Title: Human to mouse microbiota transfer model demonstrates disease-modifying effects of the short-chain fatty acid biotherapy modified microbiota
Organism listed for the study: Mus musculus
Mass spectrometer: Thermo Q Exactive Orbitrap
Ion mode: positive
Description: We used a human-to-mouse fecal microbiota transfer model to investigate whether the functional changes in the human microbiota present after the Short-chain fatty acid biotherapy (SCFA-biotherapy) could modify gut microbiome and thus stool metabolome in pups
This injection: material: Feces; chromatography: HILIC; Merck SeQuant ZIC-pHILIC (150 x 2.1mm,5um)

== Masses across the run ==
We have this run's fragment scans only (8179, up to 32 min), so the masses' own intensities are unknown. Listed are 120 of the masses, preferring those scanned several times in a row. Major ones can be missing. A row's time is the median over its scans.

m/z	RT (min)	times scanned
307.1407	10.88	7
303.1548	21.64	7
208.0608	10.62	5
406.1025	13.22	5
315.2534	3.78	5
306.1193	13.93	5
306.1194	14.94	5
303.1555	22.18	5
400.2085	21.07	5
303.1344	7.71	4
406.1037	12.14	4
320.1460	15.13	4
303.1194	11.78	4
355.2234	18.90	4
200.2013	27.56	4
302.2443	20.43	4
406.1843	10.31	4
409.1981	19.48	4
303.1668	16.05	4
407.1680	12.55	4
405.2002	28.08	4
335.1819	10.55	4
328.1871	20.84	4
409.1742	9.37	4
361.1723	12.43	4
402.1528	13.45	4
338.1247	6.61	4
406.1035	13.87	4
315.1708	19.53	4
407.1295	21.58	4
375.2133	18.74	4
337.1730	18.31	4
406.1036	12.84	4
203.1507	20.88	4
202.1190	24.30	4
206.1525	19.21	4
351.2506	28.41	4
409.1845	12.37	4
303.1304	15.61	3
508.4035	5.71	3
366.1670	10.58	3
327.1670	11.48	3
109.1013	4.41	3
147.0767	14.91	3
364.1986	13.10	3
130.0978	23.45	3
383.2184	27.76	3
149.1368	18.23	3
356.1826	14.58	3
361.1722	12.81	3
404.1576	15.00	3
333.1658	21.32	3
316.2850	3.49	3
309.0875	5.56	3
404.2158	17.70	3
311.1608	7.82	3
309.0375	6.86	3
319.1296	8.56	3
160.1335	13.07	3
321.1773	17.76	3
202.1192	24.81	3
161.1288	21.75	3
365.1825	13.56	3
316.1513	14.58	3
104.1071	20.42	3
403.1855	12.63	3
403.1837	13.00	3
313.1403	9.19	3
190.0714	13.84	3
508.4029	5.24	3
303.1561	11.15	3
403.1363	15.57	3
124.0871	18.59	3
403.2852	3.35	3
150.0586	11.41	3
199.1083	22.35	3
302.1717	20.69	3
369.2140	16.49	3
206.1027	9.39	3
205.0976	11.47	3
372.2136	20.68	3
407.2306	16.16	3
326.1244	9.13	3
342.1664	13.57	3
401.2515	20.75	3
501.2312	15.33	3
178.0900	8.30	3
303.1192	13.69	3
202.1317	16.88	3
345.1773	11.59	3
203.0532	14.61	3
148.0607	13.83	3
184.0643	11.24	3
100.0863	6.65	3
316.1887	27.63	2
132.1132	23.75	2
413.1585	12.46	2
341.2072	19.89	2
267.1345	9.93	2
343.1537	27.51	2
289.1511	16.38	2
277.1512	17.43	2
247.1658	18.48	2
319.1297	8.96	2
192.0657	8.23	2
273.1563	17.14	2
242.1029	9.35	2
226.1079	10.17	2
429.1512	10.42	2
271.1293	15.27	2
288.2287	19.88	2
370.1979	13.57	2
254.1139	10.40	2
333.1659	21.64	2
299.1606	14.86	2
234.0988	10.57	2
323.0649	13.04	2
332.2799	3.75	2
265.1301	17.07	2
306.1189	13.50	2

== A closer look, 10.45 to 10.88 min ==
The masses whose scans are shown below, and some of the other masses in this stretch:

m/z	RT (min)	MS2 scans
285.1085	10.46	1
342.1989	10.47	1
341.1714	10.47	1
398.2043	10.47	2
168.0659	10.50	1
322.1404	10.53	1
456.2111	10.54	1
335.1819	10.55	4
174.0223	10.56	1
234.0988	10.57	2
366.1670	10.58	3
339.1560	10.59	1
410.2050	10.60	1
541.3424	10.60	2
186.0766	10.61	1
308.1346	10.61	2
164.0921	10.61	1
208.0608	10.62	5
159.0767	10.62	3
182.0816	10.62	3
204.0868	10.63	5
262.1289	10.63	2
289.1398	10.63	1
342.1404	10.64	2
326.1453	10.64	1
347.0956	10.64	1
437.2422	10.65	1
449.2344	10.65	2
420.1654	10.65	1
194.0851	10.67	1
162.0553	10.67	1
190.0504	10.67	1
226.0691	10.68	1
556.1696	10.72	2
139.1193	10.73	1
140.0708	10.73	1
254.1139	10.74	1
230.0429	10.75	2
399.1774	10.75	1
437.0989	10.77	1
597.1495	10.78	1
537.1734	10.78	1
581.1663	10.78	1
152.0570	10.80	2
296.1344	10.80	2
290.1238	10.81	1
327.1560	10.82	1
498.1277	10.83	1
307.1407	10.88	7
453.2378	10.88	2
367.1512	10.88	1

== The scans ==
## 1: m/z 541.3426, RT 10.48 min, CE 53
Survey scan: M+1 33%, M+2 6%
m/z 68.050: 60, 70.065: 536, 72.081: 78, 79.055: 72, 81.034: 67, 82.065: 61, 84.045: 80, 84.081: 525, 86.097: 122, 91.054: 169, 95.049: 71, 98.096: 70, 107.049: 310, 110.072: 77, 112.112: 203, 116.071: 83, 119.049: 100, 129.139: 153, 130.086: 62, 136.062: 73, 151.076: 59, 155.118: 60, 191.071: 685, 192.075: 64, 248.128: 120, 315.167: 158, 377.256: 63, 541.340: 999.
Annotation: Ranked ion formulas (unconfirmed): C27H49N4O5S+ 0.59; C35H45N2O3+ 0.14. If C27H49N4O5S+: assigned product ions: 377.256 C20H33N4O3+, 315.167 C13H23N4O5+, 248.128 C14H18NO3+, 191.071 C11H11O3+, 155.118 C8H15N2O+, 151.076 C9H11O2+, 130.086 C6H12NO2+, 129.139 C7H17N2+, 119.049 C8H7O+, 116.071 C5H10NO2+, 112.112 C7H14N+, 110.072 C5H8N3+, 107.049 C7H7O+, 98.096 C6H12N+, 95.049 C6H7O+, 91.054 C7H7+, 86.097 C5H12N+, 84.081 C5H10N+, 84.045 C4H6NO+, 82.065 C5H8N+, 81.034 C5H5O+, 79.055 C6H7+, 72.081 C4H10N+, 70.065 C4H8N+, 68.050 C4H6N+. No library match.

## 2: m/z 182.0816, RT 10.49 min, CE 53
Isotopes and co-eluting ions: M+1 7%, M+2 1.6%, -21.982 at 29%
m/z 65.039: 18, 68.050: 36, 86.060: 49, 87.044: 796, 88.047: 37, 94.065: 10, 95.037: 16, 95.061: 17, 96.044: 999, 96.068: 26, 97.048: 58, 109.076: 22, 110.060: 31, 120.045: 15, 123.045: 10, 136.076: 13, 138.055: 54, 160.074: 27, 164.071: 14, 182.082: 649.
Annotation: Composition C9H12NO3+; not identified further. (p = 1.00).
Fragment ions: 86.060 C4H8NO+ loss of C5H4O2 | 87.044 C4H7O2+ loss of C5H5NO | 96.044 C5H6NO+ loss of C4H6O2 | 138.055 C7H8NO2+ loss of C2H4O | 182.082 C9H12NO3+ (precursor)

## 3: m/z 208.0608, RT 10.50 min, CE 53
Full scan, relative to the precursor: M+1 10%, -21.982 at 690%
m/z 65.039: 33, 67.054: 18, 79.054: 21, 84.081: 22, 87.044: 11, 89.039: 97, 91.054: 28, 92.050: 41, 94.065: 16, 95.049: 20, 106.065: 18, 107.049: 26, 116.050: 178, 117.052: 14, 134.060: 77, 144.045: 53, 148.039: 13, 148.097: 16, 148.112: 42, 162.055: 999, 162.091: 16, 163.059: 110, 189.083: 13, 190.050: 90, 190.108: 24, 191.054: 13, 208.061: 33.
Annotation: Likely formula C10H9NO4 ([M+H]+, ion C10H10NO4+). (p = 0.96). Likely class: Indoles and derivatives.
Ranked candidates for C10H9NO4 [M+H]+: 2-(7-hydroxy-2-oxo-1,3-dihydroindol-3-yl)acetic acid, O=C(O)CC1C(=O)Nc2c(O)cccc21: 14% | 2-(6-hydroxy-2-oxo-1,3-dihydroindol-3-yl)acetic acid, O=C(O)CC1C(=O)Nc2cc(O)ccc21: 5% | 2-(5-hydroxy-2-oxo-1,3-dihydroindol-3-yl)acetic acid, O=C(O)CC1C(=O)Nc2ccc(O)cc21 (in silico): 3% | not listed: 78%
Fragment ions: 89.039 C7H5+ | 92.050 C6H6N+ | 116.050 C8H6N+ loss of C2H4O4 | 134.060 C8H8NO+ loss of C2H2O3 | 144.045 C9H6NO+ loss of CH2O2 + H2O | 162.055 C9H8NO2+ loss of CH2O2 | 190.050 C10H8NO3+ loss of H2O | 208.061 C10H10NO4+ (precursor)

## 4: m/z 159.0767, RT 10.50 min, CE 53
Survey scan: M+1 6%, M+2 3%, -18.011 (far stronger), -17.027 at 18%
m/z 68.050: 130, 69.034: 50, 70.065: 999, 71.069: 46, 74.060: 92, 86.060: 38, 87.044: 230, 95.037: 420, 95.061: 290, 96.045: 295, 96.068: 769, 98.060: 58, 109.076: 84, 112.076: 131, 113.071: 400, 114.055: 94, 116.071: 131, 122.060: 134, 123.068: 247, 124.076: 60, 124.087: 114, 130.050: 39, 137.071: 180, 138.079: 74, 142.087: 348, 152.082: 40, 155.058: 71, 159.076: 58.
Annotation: Likely formula C6H10N2O3 ([M+H]+, ion C6H11N2O3+). (p = 0.90).
Fragment ions: 68.050 C4H6N+ loss of C2H5NO3 | 69.034 C4H5O+ loss of C2H6N2O2 | 70.065 C4H8N+ loss of C2H3NO3 | 74.060 C3H8NO+ loss of C3H3NO2 | 87.044 C4H7O2+ loss of C2H4N2O | 95.037 C5H5NO+• | 95.061 C5H7N2+ loss of CH2O2 + H2O | 96.045 C5H6NO+ loss of CH5NO2 | 98.060 C5H8NO+ loss of CH3NO2 | 113.071 C5H9N2O+ loss of CH2O2 | 114.055 C5H8NO2+ loss of CH3NO | 116.071 C5H10NO2+ loss of HNCO | 159.076 C6H11N2O3+ (precursor)

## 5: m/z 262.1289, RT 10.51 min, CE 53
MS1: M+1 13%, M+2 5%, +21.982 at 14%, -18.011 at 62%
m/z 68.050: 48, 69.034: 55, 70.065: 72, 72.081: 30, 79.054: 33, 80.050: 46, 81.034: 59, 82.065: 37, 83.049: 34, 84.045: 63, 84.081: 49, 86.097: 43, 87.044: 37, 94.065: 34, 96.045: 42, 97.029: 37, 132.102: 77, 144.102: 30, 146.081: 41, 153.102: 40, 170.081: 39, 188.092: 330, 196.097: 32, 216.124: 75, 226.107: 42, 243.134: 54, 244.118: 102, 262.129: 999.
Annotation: Composition C11H20NO6+; not identified further. (p = 0.99).
Fragment ions: 68.050 C4H6N+ | 69.034 C4H5O+ | 70.065 C4H8N+ | 72.081 C4H10N+ | 79.054 C6H7+ | 80.050 C5H6N+ | 81.034 C5H5O+ | 82.065 C5H8N+ | 83.049 C5H7O+ | 84.045 C4H6NO+ | 84.081 C5H10N+ | 86.097 C5H12N+ | 87.044 C4H7O2+ | 94.065 C6H8N+ | 96.045 C5H6NO+ | 97.029 C5H5O2+ | 132.102 C6H14NO2+ | 144.102 C7H14NO2+ | 146.081 C6H12NO3+ | 170.081 C8H12NO3+ loss of C3H8O3 | 188.092 C8H14NO4+ loss of C3H6O2 | 196.097 C10H14NO3+ | 216.124 C10H18NO4+ loss of CH2O2 | 226.107 C11H16NO4+ loss of 2 H2O | 244.118 C11H18NO5+ loss of H2O | 262.129 C11H20NO6+ (precursor)

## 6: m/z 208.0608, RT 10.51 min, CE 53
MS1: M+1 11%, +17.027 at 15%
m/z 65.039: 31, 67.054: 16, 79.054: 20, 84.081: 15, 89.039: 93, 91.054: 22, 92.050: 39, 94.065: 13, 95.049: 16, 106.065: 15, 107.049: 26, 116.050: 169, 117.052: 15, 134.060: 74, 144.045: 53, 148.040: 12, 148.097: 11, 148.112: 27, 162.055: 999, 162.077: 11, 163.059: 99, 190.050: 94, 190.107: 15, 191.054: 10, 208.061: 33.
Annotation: Composition C10H10NO4+; not identified further. (p = 0.99).
Fragment ions: 89.039 C7H5+ | 116.050 C8H6N+ loss of C2H4O4 | 134.060 C8H8NO+ loss of C2H2O3 | 144.045 C9H6NO+ loss of CH2O2 + H2O | 162.055 C9H8NO2+ loss of CH2O2 | 190.050 C10H8NO3+ loss of H2O | 208.061 C10H10NO4+ (precursor)

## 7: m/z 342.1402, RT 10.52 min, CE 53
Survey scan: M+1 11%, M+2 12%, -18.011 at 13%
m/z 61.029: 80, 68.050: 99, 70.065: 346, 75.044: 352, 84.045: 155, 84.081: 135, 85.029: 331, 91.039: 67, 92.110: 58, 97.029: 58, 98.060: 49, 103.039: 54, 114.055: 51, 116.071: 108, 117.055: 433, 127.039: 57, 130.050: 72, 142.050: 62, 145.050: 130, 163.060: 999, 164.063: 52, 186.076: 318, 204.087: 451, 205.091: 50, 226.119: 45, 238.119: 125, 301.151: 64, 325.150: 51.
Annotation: Fragments with one fitting formula: 163.060 C6H11O5+, 145.050 C6H9O4+, 142.050 C6H8NO3+, 130.050 C5H8NO3+, 127.039 C6H7O3+, 117.055 C5H9O3+, 116.071 C5H10NO2+, 114.055 C5H8NO2+, 103.039 C4H7O3+, 97.029 C5H5O2+, 91.039 C3H7O3+, 85.029 C4H5O2+, 84.081 C5H10N+, 84.045 C4H6NO+, 75.044 C3H7O2+, 70.065 C4H8N+, 68.050 C4H6N+, 61.029 C2H5O2+. No formula scored well. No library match.

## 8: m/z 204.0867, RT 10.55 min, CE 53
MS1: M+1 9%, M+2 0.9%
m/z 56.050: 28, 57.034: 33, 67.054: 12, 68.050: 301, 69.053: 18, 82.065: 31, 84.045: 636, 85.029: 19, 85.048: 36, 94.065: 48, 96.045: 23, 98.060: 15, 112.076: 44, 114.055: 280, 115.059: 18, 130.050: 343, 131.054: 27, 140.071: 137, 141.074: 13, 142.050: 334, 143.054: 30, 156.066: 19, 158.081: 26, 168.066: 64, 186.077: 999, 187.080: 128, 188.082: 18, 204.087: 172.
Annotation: Tentatively 1-(2,3-dihydroxypropyl)-5-oxopyrrolidine-2-carboxylic acid, O=C(O)C1CCC(=O)N1CC(O)CO (C8H13NO5, [M+H]+). (p = 0.51). Likely class: Carboxylic acids and derivatives.
Ranked candidates for C8H13NO5 [M+H]+: 1-(2,3-dihydroxypropyl)-5-oxopyrrolidine-2-carboxylic acid, O=C(O)C1CCC(=O)N1CC(O)CO: 51% | 3-hydroxy-2-(4-hydroxy-2-oxopyrrolidin-1-yl)butanoic acid, CC(O)C(C(=O)O)N1CC(O)CC1=O: 4% | O=C(O)CN1C(=O)CCC1C(O)CO (in silico): 3% | not listed: 42%
Fragment ions: 68.050 C4H6N+ | 84.045 C4H6NO+ | 94.065 C6H8N+ | 112.076 C6H10NO+ loss of C2H4O4 | 114.055 C5H8NO2+ loss of C3H6O3 | 130.050 C5H8NO3+ loss of C3H6O2 | 140.071 C7H10NO2+ loss of CH2O2 + H2O | 142.050 C6H8NO3+ loss of C2H6O2 | 168.066 C8H10NO3+ loss of 2 H2O | 186.077 C8H12NO4+ loss of H2O | 204.087 C8H14NO5+ (precursor)

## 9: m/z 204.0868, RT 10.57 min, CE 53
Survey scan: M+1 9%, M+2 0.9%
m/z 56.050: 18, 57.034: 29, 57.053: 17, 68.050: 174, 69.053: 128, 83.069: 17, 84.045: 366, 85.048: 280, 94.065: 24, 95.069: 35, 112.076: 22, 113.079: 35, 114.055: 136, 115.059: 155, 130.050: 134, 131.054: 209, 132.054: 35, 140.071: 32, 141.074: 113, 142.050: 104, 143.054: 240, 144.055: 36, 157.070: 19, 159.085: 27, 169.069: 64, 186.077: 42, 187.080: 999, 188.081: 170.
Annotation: Tentative composition C8H14NO5+. Some main peaks are unassigned, so the spectrum may be mixed.

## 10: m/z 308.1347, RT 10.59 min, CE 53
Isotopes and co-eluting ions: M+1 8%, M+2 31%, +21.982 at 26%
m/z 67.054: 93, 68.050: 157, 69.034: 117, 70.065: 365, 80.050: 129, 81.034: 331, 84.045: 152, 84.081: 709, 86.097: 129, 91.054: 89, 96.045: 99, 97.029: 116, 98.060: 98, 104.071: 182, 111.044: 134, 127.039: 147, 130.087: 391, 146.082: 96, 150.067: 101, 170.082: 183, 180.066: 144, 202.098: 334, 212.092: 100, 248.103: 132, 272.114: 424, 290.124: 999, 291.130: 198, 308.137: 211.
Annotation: Likely formula C12H21NO8 ([M+H]+, ion C12H22NO8+). (p = 0.74).
Fragment ions: 67.054 C5H7+ | 68.050 C4H6N+ | 69.034 C4H5O+ | 70.065 C4H8N+ | 80.050 C5H6N+ | 81.034 C5H5O+ | 84.045 C4H6NO+ | 84.081 C5H10N+ | 86.097 C5H12N+ | 91.054 C7H7+ | 96.045 C5H6NO+ | 97.029 C5H5O2+ | 98.060 C5H8NO+ | 104.071 C4H10NO2+ | 111.044 C6H7O2+ | 127.039 C6H7O3+ | 130.087 C6H12NO2+ | 146.082 C6H12NO3+ | 170.082 C8H12NO3+ | 180.066 C9H10NO3+ | 212.092 C10H14NO4+ | 272.114 C12H18NO6+ loss of 2 H2O | 290.124 C12H20NO7+ loss of H2O | 308.137 C12H22NO8+ (precursor)

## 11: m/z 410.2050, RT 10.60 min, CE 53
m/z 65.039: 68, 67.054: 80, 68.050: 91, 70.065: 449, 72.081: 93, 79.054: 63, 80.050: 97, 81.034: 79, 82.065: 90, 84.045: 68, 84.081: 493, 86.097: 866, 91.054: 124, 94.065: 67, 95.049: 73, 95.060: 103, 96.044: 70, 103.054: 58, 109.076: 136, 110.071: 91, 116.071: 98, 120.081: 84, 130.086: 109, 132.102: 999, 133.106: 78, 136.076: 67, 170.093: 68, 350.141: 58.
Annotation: Fragments with one fitting formula: 170.093 C7H12N3O2+, 136.076 C8H10NO+, 132.102 C6H14NO2+, 130.086 C6H12NO2+, 120.081 C8H10N+, 116.071 C5H10NO2+, 110.071 C5H8N3+, 109.076 C6H9N2+, 103.054 C8H7+, 96.044 C5H6NO+, 95.060 C5H7N2+, 95.049 C6H7O+, 94.065 C6H8N+, 91.054 C7H7+, 86.097 C5H12N+, 84.081 C5H10N+, 84.045 C4H6NO+, 82.065 C5H8N+, 81.034 C5H5O+, 80.050 C5H6N+, 79.054 C6H7+, 72.081 C4H10N+, 70.065 C4H8N+, 68.050 C4H6N+, 67.054 C5H7+, 65.039 C5H5+. No formula scored well. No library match. The spectrum may be mixed.

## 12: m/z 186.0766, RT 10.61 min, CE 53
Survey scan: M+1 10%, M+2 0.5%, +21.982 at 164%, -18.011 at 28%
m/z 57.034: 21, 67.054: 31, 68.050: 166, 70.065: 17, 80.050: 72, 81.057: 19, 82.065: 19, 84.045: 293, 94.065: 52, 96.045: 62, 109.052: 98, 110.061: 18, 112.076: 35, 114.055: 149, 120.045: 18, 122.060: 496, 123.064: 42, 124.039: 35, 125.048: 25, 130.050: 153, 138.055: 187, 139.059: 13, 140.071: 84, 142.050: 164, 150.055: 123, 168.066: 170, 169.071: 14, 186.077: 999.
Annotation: Composition C8H12NO4+; not identified further. (p = 0.99).
Fragment ions: 57.034 C3H5O+ | 67.054 C5H7+ | 68.050 C4H6N+ | 80.050 C5H6N+ | 84.045 C4H6NO+ | 94.065 C6H8N+ loss of C2H4O4 | 96.045 C5H6NO+ loss of C3H6O3 | 109.052 C6H7NO+• | 112.076 C6H10NO+ loss of C2H2O3 | 114.055 C5H8NO2+ loss of C3H4O2 | 122.060 C7H8NO+ loss of CH2O2 + H2O | 124.039 C6H6NO2+ loss of C2H6O2 | 130.050 C5H8NO3+ loss of C3H4O | 138.055 C7H8NO2+ loss of CH4O2 | 140.071 C7H10NO2+ loss of CH2O2 | 142.050 C6H8NO3+ loss of C2H4O | 150.055 C8H8NO2+ loss of 2 H2O | 168.066 C8H10NO3+ loss of H2O | 186.077 C8H12NO4+ (precursor)

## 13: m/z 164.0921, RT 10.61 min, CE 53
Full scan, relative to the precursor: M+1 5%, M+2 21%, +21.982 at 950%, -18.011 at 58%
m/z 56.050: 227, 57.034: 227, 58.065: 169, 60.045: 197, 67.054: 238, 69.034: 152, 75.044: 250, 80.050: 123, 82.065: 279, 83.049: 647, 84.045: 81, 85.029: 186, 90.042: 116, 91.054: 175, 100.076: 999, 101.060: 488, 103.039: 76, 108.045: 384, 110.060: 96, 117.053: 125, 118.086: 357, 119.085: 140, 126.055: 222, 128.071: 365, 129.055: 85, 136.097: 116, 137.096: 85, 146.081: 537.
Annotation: Likely formula C6H13NO4 ([M+H]+, ion C6H14NO4+). (p = 0.93).
Fragment ions: 56.050 C3H6N+ | 57.034 C3H5O+ | 58.065 C3H8N+ | 60.045 C2H6NO+ | 67.054 C5H7+ | 69.034 C4H5O+ | 75.044 C3H7O2+ loss of C3H7NO2 | 80.050 C5H6N+ | 82.065 C5H8N+ | 83.049 C5H7O+ | 84.045 C4H6NO+ | 85.029 C4H5O2+ | 100.076 C5H10NO+ loss of CH2O2 + H2O | 101.060 C5H9O2+ loss of CH5NO2 | 103.039 C4H7O3+ loss of C2H7NO | 110.060 C6H8NO+ loss of 3 H2O | 118.086 C5H12NO2+ loss of CH2O2 | 128.071 C6H10NO2+ loss of 2 H2O | 129.055 C6H9O3+ loss of H2O + NH3 | 136.097 C5H14NO3+ loss of CO | 146.081 C6H12NO3+ loss of H2O

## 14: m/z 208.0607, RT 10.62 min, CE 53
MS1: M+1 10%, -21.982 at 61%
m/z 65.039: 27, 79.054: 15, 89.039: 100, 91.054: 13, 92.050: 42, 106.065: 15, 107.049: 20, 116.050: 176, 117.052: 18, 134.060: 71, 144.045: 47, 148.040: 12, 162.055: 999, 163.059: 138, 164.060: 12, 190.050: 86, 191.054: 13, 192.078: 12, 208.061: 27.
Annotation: Composition C10H10NO4+; not identified further. (p = 1.00). Likely class: Indoles and derivatives.
Fragment ions: 89.039 C7H5+ | 92.050 C6H6N+ | 116.050 C8H6N+ loss of C2H4O4 | 134.060 C8H8NO+ loss of C2H2O3 | 144.045 C9H6NO+ loss of CH2O2 + H2O | 162.055 C9H8NO2+ loss of CH2O2 | 190.050 C10H8NO3+ loss of H2O | 208.061 C10H10NO4+ (precursor)

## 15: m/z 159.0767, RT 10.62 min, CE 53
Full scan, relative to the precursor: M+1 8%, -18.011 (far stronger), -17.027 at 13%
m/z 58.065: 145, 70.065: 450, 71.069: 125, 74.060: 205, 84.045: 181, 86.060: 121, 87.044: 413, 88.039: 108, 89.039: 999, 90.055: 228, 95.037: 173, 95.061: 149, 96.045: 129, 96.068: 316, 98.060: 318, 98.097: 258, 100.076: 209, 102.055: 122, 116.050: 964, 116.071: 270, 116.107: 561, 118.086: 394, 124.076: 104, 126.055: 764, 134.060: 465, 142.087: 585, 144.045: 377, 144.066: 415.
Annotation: Tentative composition C6H11N2O3+. Some main peaks are unassigned, so the spectrum may be mixed.

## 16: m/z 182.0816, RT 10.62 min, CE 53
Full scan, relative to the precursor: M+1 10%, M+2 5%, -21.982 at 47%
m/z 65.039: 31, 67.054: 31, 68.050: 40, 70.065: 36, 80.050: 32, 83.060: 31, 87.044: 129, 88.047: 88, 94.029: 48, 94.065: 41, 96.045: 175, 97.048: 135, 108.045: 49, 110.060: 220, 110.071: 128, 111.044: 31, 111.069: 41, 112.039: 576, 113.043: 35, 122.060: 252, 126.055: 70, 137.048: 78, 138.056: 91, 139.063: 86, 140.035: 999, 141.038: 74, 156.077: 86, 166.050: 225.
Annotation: Likely formula C9H11NO3 ([M+H]+, ion C9H12NO3+). (p = 0.84).
Fragment ions: 87.044 C4H7O2+ loss of C5H5NO | 94.029 C5H4NO+ loss of C4H8O2 | 94.065 C6H8N+ loss of C3H4O3 | 96.045 C5H6NO+ loss of C4H6O2 | 108.045 C6H6NO+ loss of C3H6O2 | 110.060 C6H8NO+ loss of C3H4O2 | 112.039 C5H6NO2+ loss of C4H6O | 122.060 C7H8NO+ loss of C2H4O2 | 126.055 C6H8NO2+ loss of C3H4O | 138.056 C7H8NO2+ loss of C2H4O | 140.035 C6H6NO3+ loss of C3H6 | 166.050 C8H8NO3+ loss of CH4

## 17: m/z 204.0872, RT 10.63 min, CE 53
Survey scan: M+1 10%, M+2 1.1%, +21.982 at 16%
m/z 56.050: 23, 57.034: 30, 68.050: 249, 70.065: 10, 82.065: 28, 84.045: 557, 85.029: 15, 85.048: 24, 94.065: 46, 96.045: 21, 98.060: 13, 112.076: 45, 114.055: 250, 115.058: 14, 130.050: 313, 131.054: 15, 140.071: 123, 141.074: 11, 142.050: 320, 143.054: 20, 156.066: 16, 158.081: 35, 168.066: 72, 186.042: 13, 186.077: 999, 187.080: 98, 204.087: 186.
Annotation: Composition C8H14NO5+; not identified further. (p = 1.00). Likely class: Carboxylic acids and derivatives.
Fragment ions: 68.050 C4H6N+ | 84.045 C4H6NO+ | 94.065 C6H8N+ | 112.076 C6H10NO+ loss of C2H4O4 | 114.055 C5H8NO2+ loss of C3H6O3 | 130.050 C5H8NO3+ loss of C3H6O2 | 140.071 C7H10NO2+ loss of CH2O2 + H2O | 142.050 C6H8NO3+ loss of C2H6O2 | 168.066 C8H10NO3+ loss of 2 H2O | 186.077 C8H12NO4+ loss of H2O | 204.087 C8H14NO5+ (precursor)

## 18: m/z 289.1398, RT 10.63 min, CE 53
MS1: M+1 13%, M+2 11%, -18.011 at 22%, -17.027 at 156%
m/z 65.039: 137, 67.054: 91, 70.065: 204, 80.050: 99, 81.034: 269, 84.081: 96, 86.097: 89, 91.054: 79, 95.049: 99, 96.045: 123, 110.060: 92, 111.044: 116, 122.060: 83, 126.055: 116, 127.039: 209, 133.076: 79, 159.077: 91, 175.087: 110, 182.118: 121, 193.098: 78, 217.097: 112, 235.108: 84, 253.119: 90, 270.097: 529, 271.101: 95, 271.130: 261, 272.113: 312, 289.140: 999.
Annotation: Tentative composition C12H21N2O6+. (p = 0.81).
Fragment ions: 65.039 C5H5+ | 67.054 C5H7+ | 70.065 C4H8N+ | 80.050 C5H6N+ | 81.034 C5H5O+ | 84.081 C5H10N+ | 86.097 C5H12N+ | 91.054 C7H7+ | 95.049 C6H7O+ | 96.045 C5H6NO+ | 110.060 C6H8NO+ | 111.044 C6H7O2+ | 122.060 C7H8NO+ | 126.055 C6H8NO2+ | 127.039 C6H7O3+ | 133.076 C8H9N2+ | 159.077 C6H11N2O3+ | 175.087 C10H11N2O+ | 182.118 C10H16NO2+ | 193.098 C10H13N2O2+ | 217.097 C12H13N2O2+ | 235.108 C12H15N2O3+ loss of 3 H2O | 253.119 C12H17N2O4+ loss of 2 H2O | 271.130 C12H19N2O5+ loss of H2O | 272.113 C12H18NO6+ loss of NH3 | 289.140 C12H21N2O6+ (precursor)

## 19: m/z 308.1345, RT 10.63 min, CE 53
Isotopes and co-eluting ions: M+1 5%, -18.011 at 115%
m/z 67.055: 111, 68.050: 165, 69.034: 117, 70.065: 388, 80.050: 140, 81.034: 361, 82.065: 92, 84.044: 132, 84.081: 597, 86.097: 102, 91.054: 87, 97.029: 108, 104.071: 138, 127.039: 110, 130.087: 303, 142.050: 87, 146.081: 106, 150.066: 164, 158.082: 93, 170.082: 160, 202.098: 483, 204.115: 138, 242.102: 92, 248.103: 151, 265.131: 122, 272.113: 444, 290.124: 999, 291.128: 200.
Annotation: Likely formula C12H21NO8 ([M+H]+, ion C12H22NO8+). (p = 0.74).
Fragment ions: 67.055 C5H7+ | 68.050 C4H6N+ | 69.034 C4H5O+ | 70.065 C4H8N+ | 80.050 C5H6N+ | 81.034 C5H5O+ | 82.065 C5H8N+ | 84.044 C4H6NO+ | 84.081 C5H10N+ | 86.097 C5H12N+ | 91.054 C7H7+ | 97.029 C5H5O2+ | 104.071 C4H10NO2+ | 127.039 C6H7O3+ | 130.087 C6H12NO2+ | 142.050 C6H8NO3+ | 146.081 C6H12NO3+ | 158.082 C7H12NO3+ | 170.082 C8H12NO3+ | 242.102 C11H16NO5+ | 272.113 C12H18NO6+ loss of 2 H2O | 290.124 C12H20NO7+ loss of H2O

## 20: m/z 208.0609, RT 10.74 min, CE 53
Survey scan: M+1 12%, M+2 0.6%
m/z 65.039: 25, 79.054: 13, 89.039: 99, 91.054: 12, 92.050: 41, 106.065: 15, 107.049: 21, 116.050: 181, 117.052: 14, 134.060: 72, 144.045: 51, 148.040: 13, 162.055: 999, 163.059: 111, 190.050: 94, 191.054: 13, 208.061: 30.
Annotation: Likely formula C10H9NO4 ([M+H]+, ion C10H10NO4+). (p = 0.98). Likely class: Indoles and derivatives.
Ranked candidates for C10H9NO4 [M+H]+: 2-(7-hydroxy-2-oxo-1,3-dihydroindol-3-yl)acetic acid, O=C(O)CC1C(=O)Nc2c(O)cccc21: 14% | 2-(6-hydroxy-2-oxo-1,3-dihydroindol-3-yl)acetic acid, O=C(O)CC1C(=O)Nc2cc(O)ccc21: 5% | 2-(5-hydroxy-2-oxo-1,3-dihydroindol-3-yl)acetic acid, O=C(O)CC1C(=O)Nc2ccc(O)cc21 (in silico): 3% | not listed: 78%
Fragment ions: 89.039 C7H5+ | 92.050 C6H6N+ | 116.050 C8H6N+ loss of C2H4O4 | 134.060 C8H8NO+ loss of C2H2O3 | 144.045 C9H6NO+ loss of CH2O2 + H2O | 162.055 C9H8NO2+ loss of CH2O2 | 190.050 C10H8NO3+ loss of H2O | 208.061 C10H10NO4+ (precursor)

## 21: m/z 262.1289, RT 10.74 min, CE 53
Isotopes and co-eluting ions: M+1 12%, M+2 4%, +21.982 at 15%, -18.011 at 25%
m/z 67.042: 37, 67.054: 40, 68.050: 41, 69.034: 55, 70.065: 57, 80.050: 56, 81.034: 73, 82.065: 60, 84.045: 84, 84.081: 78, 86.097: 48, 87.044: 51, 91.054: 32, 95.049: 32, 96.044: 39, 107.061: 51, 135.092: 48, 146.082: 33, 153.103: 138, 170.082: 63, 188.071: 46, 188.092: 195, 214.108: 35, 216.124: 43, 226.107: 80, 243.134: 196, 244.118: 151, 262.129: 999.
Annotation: Likely formula C11H19NO6 ([M+H]+, ion C11H20NO6+). (p = 0.81).
Ranked candidates for C11H19NO6 [M+H]+: Mycosporine serinol, COC1=C(NC(CO)CO)CC(O)(CO)CC1=O: 13% | not listed: 87%
Fragment ions: 67.054 C5H7+ | 68.050 C4H6N+ | 69.034 C4H5O+ | 70.065 C4H8N+ | 80.050 C5H6N+ | 81.034 C5H5O+ | 82.065 C5H8N+ | 84.045 C4H6NO+ | 84.081 C5H10N+ | 86.097 C5H12N+ | 87.044 C4H7O2+ | 91.054 C7H7+ | 95.049 C6H7O+ | 96.044 C5H6NO+ | 146.082 C6H12NO3+ | 170.082 C8H12NO3+ loss of C3H8O3 | 188.092 C8H14NO4+ loss of C3H6O2 | 214.108 C10H16NO4+ loss of CH4O2 | 216.124 C10H18NO4+ loss of CH2O2 | 226.107 C11H16NO4+ loss of 2 H2O | 244.118 C11H18NO5+ loss of H2O | 262.129 C11H20NO6+ (precursor)

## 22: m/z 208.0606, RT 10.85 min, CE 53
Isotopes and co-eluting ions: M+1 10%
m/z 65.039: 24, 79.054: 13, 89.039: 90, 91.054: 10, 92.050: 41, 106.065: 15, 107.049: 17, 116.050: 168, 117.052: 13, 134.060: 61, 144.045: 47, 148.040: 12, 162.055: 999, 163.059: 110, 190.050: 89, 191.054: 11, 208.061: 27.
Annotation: Composition C10H10NO4+; not identified further. (p = 1.00). Likely class: Indoles and derivatives.
Fragment ions: 89.039 C7H5+ | 92.050 C6H6N+ | 116.050 C8H6N+ loss of C2H4O4 | 134.060 C8H8NO+ loss of C2H2O3 | 144.045 C9H6NO+ loss of CH2O2 + H2O | 162.055 C9H8NO2+ loss of CH2O2 | 190.050 C10H8NO3+ loss of H2O | 208.061 C10H10NO4+ (precursor)

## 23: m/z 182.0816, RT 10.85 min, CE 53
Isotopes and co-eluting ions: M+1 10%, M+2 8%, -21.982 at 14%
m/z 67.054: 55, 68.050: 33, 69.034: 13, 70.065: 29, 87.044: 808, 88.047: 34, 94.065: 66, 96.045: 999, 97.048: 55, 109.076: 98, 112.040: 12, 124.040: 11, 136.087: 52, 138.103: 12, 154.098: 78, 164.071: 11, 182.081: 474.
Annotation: Composition C9H12NO3+; not identified further. (p = 0.98).
Ranked candidates for C9H11NO3 [M+H]+: 4-(4-oxo-1-pyridinyl)butanoic acid, O=C(O)CCCn1ccc(=O)cc1: 37% | O=C([O-])CCC[n+]1cccc(O)c1 (in silico): 3% | not listed: 60%
Fragment ions: 67.054 C5H7+ | 87.044 C4H7O2+ loss of C5H5NO | 94.065 C6H8N+ loss of C3H4O3 | 96.045 C5H6NO+ loss of C4H6O2 | 182.081 C9H12NO3+ (precursor)

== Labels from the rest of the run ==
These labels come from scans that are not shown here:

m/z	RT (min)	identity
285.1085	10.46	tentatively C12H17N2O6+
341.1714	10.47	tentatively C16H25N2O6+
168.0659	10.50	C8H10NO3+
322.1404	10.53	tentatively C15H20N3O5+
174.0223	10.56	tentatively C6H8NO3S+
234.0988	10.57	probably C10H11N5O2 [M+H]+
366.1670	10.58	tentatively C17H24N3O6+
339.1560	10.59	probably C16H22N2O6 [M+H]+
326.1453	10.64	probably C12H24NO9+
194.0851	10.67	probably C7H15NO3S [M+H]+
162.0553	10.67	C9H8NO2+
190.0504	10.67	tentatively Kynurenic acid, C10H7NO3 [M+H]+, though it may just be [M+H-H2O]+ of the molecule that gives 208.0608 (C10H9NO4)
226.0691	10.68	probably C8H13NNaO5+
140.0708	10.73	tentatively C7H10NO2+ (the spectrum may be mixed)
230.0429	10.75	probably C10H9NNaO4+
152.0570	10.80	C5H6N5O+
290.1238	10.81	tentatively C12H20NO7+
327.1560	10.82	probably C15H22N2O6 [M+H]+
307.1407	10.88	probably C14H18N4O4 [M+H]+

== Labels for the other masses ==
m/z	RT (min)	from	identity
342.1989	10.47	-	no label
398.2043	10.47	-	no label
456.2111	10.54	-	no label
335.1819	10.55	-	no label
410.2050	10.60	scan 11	no label
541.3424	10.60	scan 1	no label
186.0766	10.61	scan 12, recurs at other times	C8H12NO4+ (perhaps background, or a peak's tail)
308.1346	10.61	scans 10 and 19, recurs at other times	probably C12H21NO8 [M+H]+ (perhaps background, or a peak's tail)
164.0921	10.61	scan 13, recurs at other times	probably C6H13NO4 [M+H]+ (perhaps background, or a peak's tail)
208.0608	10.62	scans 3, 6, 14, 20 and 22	probably C10H9NO4 [M+H]+
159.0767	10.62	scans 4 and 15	probably C6H10N2O3 [M+H]+
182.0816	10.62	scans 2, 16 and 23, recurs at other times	probably C9H11NO3 [M+H]+ (perhaps background, or a peak's tail)
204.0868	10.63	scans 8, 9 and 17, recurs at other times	tentatively 1-(2,3-dihydroxypropyl)-5-oxopyrrolidine-2-carboxylic acid, C8H13NO5 [M+H]+ (perhaps background, or a peak's tail)
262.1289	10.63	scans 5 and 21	probably C11H19NO6 [M+H]+
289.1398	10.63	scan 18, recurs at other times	tentatively C12H21N2O6+ (perhaps background, or a peak's tail)
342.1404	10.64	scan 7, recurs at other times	no label (perhaps background, or a peak's tail)
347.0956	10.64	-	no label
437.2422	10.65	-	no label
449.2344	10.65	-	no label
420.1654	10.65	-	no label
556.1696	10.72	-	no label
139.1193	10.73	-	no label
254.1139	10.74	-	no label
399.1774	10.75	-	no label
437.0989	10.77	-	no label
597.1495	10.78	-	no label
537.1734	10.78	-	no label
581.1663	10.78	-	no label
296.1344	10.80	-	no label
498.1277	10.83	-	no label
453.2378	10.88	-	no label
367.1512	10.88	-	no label